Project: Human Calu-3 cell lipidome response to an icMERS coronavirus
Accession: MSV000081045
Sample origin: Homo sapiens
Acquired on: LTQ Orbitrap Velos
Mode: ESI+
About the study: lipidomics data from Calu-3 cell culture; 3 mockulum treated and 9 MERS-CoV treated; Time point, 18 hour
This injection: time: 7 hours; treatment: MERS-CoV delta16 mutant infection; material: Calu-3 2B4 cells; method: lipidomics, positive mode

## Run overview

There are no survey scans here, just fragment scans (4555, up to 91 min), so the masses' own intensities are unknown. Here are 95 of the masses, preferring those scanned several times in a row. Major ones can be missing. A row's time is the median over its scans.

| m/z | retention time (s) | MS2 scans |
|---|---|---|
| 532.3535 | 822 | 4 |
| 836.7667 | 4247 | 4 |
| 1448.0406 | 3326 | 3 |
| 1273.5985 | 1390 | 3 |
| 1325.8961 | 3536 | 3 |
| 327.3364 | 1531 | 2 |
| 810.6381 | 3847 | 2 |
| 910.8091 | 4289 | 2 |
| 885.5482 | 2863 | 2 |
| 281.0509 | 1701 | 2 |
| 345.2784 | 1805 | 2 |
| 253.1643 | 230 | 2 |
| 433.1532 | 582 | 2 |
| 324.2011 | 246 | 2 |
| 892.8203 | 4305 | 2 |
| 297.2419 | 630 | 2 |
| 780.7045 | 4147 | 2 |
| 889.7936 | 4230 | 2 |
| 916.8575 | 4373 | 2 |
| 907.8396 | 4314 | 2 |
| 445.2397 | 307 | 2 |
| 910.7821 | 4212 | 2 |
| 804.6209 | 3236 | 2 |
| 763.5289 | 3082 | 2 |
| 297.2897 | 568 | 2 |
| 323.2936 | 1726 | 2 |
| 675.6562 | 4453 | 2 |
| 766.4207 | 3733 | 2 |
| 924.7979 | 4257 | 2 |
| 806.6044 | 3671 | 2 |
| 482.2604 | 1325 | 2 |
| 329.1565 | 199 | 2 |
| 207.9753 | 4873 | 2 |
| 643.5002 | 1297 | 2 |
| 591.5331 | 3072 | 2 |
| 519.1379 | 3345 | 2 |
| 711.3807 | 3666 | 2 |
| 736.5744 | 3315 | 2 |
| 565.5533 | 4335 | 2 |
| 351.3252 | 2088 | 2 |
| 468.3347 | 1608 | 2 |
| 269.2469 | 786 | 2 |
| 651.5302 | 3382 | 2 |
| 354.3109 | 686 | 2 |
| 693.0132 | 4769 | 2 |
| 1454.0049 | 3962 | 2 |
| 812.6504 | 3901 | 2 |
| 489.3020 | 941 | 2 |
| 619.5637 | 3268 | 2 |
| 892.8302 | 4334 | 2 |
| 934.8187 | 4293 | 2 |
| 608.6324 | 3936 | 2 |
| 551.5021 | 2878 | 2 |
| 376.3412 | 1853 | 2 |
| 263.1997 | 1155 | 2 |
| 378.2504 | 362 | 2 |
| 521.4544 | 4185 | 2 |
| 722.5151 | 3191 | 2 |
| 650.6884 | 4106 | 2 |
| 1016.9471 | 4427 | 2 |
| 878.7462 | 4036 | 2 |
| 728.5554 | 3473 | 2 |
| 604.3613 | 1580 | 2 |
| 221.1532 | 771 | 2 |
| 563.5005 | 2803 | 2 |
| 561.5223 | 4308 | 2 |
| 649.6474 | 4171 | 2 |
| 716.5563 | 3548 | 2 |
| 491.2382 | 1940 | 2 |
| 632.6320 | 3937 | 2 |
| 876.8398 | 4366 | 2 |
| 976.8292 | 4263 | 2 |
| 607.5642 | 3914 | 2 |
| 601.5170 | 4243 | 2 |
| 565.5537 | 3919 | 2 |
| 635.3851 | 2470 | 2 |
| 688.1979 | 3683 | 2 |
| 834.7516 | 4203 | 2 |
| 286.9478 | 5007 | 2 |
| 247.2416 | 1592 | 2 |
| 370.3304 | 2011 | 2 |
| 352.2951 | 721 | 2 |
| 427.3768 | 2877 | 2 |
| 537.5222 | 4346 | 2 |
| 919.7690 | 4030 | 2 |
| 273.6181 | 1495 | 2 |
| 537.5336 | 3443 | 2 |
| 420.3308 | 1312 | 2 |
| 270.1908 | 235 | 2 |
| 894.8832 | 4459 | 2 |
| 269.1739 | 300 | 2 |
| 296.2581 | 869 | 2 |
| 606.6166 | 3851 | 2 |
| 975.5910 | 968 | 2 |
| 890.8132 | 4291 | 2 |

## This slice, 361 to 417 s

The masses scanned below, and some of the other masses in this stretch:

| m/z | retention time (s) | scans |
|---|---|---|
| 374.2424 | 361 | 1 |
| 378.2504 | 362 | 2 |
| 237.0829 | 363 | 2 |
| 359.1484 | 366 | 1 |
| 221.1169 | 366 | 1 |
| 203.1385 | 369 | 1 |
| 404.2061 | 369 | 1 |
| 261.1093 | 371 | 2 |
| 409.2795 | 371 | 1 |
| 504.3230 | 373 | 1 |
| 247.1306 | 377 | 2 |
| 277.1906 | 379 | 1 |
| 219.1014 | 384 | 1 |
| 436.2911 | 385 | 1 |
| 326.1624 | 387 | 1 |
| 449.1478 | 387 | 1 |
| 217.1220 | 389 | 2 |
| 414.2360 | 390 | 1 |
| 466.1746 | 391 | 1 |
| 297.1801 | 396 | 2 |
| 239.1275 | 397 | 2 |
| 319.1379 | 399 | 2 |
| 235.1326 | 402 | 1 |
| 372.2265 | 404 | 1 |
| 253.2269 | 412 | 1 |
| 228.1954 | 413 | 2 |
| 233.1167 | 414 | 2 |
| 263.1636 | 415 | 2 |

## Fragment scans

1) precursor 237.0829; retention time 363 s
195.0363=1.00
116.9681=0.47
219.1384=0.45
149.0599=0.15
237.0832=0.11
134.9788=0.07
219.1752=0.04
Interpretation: Likely inorganic or metal-containing ion.

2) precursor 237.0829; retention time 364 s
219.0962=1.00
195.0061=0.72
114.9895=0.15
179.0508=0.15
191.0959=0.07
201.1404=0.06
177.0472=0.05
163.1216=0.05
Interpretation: Likely inorganic or metal-containing ion. This scan alone may not settle the call.

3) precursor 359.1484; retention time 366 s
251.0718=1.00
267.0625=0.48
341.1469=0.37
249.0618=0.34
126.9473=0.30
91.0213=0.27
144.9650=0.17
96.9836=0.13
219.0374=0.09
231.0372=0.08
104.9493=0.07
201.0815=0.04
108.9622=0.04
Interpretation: Tentative composition C20H23O6+. This scan alone may not settle the call. Some main peaks are unassigned, so the spectrum may be mixed.

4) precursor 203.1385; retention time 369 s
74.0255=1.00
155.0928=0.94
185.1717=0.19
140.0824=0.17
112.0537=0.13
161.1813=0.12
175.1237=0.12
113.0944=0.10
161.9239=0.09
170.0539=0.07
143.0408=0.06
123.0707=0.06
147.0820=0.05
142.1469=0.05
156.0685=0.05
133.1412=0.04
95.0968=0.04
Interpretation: Tentative composition C9H19N2O3+. This scan alone may not settle the call. Some main peaks are unassigned, so the spectrum may be mixed.

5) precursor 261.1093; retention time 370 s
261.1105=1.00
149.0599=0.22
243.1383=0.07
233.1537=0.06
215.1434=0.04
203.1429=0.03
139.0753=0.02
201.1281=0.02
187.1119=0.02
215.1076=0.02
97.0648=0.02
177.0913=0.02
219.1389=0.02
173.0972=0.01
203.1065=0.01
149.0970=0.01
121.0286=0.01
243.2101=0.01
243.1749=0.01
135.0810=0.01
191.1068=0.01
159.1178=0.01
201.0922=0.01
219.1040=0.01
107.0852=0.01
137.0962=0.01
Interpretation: Ion formula C13H18NaO4+; adduct and structure open. This ion alone may not settle the call.
Annotated peaks:
97.0648 = C6H9O+ loss of C7H9NaO3
107.0852 = C8H11+ loss of C5H7NaO4
121.0286 = C7H5O2+ loss of C6H13NaO2
135.0810 = C9H11O+ loss of C4H7NaO3
137.0962 = C9H13O+ loss of C4H5NaO3
139.0753 = C8H11O2+ loss of C5H7NaO2
149.0599 = C9H9O2+ loss of C4H9NaO2
149.0970 = C10H13O+ loss of C3H5NaO3
159.1178 = C12H15+ loss of CH3NaO4
173.0972 = C12H13O+
177.0913 = C11H13O2+ loss of C2H5NaO2
187.1119 = C13H15O+
191.1068 = C12H15O2+ loss of CH3NaO2
201.0922 = C13H13O2+
203.1065 = C13H15O2+
261.1105 = C13H18NaO4+ (precursor)

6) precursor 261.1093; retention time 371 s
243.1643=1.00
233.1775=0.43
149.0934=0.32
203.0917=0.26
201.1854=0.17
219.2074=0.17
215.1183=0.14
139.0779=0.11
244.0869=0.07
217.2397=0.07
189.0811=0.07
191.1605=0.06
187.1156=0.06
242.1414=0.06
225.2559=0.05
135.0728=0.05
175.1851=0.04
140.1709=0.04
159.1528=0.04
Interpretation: Tentative composition C13H18NaO4+. This scan alone may not settle the call. Some main peaks are unassigned, so the spectrum may be mixed.

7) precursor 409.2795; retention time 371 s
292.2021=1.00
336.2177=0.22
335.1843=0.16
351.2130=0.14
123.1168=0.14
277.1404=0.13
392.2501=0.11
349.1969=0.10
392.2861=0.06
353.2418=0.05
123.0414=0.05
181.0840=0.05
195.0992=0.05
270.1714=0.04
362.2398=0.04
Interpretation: Formula candidates: C21H37N4O4+, score 0.80. Under C21H37N4O4+: peaks explained: 336.2177 C19H30NO4+, 292.2021 C16H26N3O2+, 270.1714 C14H24NO4+, 123.1168 C9H15+. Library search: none.

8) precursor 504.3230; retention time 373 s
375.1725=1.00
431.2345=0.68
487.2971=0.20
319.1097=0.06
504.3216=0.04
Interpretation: Tentative composition C29H47NO4P+.
Candidates for C29H43O4P [M+NH4]+, with the chance of each:
CC(C)(C)c1cc2c(c(C(C)(C)C)c1)OP(=O)(O)Oc1c(cc(C(C)(C)C)cc1C(C)(C)C)C2: 0.47
other: 0.53
Annotated peaks:
319.1097 = C17H20O4P+ loss of C12H27N
375.1725 = C21H28O4P+ loss of C8H19N
431.2345 = C25H36O4P+ loss of C4H11N
487.2971 = C29H44O4P+ loss of NH3
504.3216 = C29H47NO4P+ (precursor)

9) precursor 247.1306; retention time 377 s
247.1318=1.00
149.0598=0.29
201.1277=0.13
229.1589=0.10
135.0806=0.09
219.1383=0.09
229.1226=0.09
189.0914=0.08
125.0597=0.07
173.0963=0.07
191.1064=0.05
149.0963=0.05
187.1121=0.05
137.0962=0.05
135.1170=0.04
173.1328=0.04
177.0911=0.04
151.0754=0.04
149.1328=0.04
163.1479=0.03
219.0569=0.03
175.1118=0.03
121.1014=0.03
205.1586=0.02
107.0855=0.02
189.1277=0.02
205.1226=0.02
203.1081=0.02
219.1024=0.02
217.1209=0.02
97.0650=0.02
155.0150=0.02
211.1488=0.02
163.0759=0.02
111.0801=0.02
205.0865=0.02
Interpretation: Tentative composition C15H19O3+.
Annotated peaks:
97.0650 = C6H9O+ loss of C9H10O2
107.0855 = C8H11+ loss of C7H8O3
111.0801 = C7H11O+ loss of C8H8O2
121.1014 = C9H13+ loss of C6H6O3
125.0597 = C7H9O2+ loss of C8H10O
135.0806 = C9H11O+ loss of C6H8O2
135.1170 = C10H15+ loss of C5H4O3
137.0962 = C9H13O+ loss of C6H6O2
149.0598 = C9H9O2+ loss of C6H10O
149.0963 = C10H13O+ loss of C5H6O2
149.1328 = C11H17+ loss of C4H2O3
151.0754 = C9H11O2+ loss of C6H8O
163.0759 = C10H11O2+ loss of C5H8O
163.1479 = C12H19+ loss of C3O3
173.0963 = C12H13O+ loss of C3H6O2
173.1328 = C13H17+ loss of C2H2O3
175.1118 = C12H15O+ loss of C3H4O2
177.0911 = C11H13O2+ loss of C4H6O
187.1121 = C13H15O+ loss of C2H4O2
189.0914 = C12H13O2+ loss of C3H6O
189.1277 = C13H17O+ loss of C2H2O2
191.1064 = C12H15O2+ loss of C3H4O
201.1277 = C14H17O+ loss of CH2O2
205.0865 = C12H13O3+ loss of C3H6
205.1226 = C13H17O2+ loss of C2H2O
219.1024 = C13H15O3+ loss of C2H4
219.1383 = C14H19O2+ loss of CO
229.1226 = C15H17O2+ loss of H2O
247.1318 = C15H19O3+ (precursor)

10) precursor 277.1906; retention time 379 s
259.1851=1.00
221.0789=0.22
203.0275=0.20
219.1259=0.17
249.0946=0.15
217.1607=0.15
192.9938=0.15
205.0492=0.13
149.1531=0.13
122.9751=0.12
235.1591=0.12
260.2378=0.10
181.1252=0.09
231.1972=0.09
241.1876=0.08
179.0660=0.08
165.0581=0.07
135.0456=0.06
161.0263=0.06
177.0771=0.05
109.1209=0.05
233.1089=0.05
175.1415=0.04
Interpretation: Tentative composition C16H25N2O2+. Some main peaks are unassigned, so the spectrum may be mixed.

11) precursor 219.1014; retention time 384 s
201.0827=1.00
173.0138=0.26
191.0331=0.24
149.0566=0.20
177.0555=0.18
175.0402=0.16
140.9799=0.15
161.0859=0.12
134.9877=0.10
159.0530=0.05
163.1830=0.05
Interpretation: Ion formula C13H15O3+; adduct and structure open. This scan alone may not settle the call. Some main peaks are unassigned, so the spectrum may be mixed.

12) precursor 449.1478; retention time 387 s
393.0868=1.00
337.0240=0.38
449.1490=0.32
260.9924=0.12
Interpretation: Tentative composition C19H31O8P2+. This scan alone may not settle the call.
Candidates for C19H30O8P2 [M+H]+, with the chance of each:
CC(C)(C)c1ccc(OP2(=O)OCC3(COP(=O)(O)OC3)CO2)c(C(C)(C)C)c1: 0.32
other: 0.68
Annotated peaks:
260.9924 = C5H11O8P2+ loss of C14H20
337.0240 = C11H15O8P2+ loss of C8H16
393.0868 = C15H23O8P2+ loss of C4H8
449.1490 = C19H31O8P2+ (precursor)

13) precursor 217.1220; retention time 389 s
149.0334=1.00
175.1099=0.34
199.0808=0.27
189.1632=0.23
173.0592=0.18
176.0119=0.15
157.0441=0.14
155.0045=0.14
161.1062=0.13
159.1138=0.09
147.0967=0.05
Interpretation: Ion formula C14H17O2+; adduct and structure open. This scan alone may not settle the call. Some main peaks are unassigned, so the spectrum may be mixed.

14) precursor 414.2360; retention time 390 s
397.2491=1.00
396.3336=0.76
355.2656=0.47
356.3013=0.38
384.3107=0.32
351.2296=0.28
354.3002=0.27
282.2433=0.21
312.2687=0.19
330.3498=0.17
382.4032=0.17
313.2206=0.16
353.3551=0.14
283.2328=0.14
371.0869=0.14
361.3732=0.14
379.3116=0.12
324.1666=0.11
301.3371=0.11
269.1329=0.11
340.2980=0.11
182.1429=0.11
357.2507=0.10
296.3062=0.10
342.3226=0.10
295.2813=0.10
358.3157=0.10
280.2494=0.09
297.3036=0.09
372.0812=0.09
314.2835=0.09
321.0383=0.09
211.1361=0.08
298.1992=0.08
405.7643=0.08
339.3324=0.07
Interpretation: Tentative composition C21H33N3NaO4+. This ion alone may not settle the call.

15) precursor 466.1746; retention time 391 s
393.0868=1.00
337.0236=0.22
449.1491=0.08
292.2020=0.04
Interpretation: Formula: undetermined. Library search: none.

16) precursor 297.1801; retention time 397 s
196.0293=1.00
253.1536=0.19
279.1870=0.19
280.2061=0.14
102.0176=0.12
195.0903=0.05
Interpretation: Ion formula C15H25N2O4+; adduct and structure open. This scan alone may not settle the call. Some main peaks are unassigned, so the spectrum may be mixed.

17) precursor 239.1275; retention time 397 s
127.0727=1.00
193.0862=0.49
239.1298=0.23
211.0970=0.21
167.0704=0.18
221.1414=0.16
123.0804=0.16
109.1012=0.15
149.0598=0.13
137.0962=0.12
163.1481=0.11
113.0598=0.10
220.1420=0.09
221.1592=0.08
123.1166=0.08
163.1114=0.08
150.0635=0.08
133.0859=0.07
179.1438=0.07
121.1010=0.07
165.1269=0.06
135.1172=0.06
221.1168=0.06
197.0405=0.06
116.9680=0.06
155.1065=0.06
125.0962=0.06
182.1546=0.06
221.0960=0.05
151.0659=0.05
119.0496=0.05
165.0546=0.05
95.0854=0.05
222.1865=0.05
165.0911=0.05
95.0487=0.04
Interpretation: Likely formula C13H18O4 ([M+H]+, ion C13H19O4+).
Annotated peaks:
95.0487 = C6H7O+ loss of C7H12O3
95.0854 = C7H11+ loss of C6H8O4
109.1012 = C8H13+ loss of C5H6O4
113.0598 = C6H9O2+ loss of C7H10O2
119.0496 = C8H7O+ loss of C5H12O3
121.1010 = C9H13+ loss of C4H6O4
123.0804 = C8H11O+ loss of C5H8O3
123.1166 = C9H15+ loss of C4H4O4
125.0962 = C8H13O+ loss of C5H6O3
133.0859 = C6H13O3+ loss of C7H6O
135.1172 = C10H15+ loss of C3H4O4
137.0962 = C9H13O+ loss of C4H6O3
149.0598 = C9H9O2+ loss of C4H10O2
155.1065 = C9H15O2+ loss of C4H4O2
163.1114 = C11H15O+ loss of C2H4O3
165.0546 = C9H9O3+ loss of C4H10O
165.0911 = C10H13O2+ loss of C3H6O2
165.1269 = C11H17O+ loss of C2H2O3
167.0704 = C9H11O3+ loss of C4H8O
193.0862 = C11H13O3+ loss of C2H6O
211.0970 = C11H15O4+ loss of C2H4
221.1168 = C13H17O3+ loss of H2O
239.1298 = C13H19O4+ (precursor)

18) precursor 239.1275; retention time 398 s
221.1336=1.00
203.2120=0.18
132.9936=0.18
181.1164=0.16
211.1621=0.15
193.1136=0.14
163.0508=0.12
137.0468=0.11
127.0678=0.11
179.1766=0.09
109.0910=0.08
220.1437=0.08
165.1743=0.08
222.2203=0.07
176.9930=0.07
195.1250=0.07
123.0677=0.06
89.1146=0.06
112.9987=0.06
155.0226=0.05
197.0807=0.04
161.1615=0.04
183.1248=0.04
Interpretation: Tentative composition C13H19O4+. This scan alone may not settle the call. Some main peaks are unassigned, so the spectrum may be mixed.

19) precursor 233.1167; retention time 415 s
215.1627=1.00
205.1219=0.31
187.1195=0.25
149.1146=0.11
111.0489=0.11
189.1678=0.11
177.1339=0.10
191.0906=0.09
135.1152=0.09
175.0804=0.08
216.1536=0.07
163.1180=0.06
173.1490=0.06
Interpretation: Tentative composition C14H17O3+. Some main peaks are unassigned, so the spectrum may be mixed.

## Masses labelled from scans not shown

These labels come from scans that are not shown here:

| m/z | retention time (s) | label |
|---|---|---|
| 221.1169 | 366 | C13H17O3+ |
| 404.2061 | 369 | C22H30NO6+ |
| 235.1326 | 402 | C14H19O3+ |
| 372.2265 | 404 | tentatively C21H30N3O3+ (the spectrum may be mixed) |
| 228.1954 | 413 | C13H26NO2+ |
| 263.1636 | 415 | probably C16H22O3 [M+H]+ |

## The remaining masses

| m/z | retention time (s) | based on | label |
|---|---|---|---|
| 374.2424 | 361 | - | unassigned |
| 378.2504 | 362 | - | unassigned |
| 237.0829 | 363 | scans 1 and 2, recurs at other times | probably an inorganic or metal-containing ion (perhaps background, or a peak's tail) |
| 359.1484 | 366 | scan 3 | tentatively C20H23O6+ (the spectrum may be mixed) |
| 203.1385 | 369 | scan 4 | tentatively C9H19N2O3+ (the spectrum may be mixed) |
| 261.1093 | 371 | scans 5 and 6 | probably C13H18NaO4+ |
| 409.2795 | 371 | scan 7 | unassigned |
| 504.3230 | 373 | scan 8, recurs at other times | tentatively C29H47NO4P+ (perhaps background, or a peak's tail) |
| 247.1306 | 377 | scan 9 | tentatively C15H19O3+ |
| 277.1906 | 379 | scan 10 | tentatively C16H25N2O2+ (the spectrum may be mixed) |
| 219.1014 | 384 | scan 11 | probably C13H15O3+ (the spectrum may be mixed) |
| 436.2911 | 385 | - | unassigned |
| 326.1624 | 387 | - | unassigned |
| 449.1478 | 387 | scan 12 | tentatively C19H31O8P2+ |
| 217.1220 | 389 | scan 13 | probably C14H17O2+ (the spectrum may be mixed) |
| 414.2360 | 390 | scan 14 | tentatively C21H33N3NaO4+ |
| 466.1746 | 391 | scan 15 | unassigned |
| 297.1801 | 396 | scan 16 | probably C15H25N2O4+ (the spectrum may be mixed) |
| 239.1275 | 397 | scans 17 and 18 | probably C13H18O4 [M+H]+ |
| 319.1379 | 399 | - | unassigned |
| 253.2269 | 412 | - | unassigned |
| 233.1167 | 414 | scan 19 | tentatively C14H17O3+ (the spectrum may be mixed) |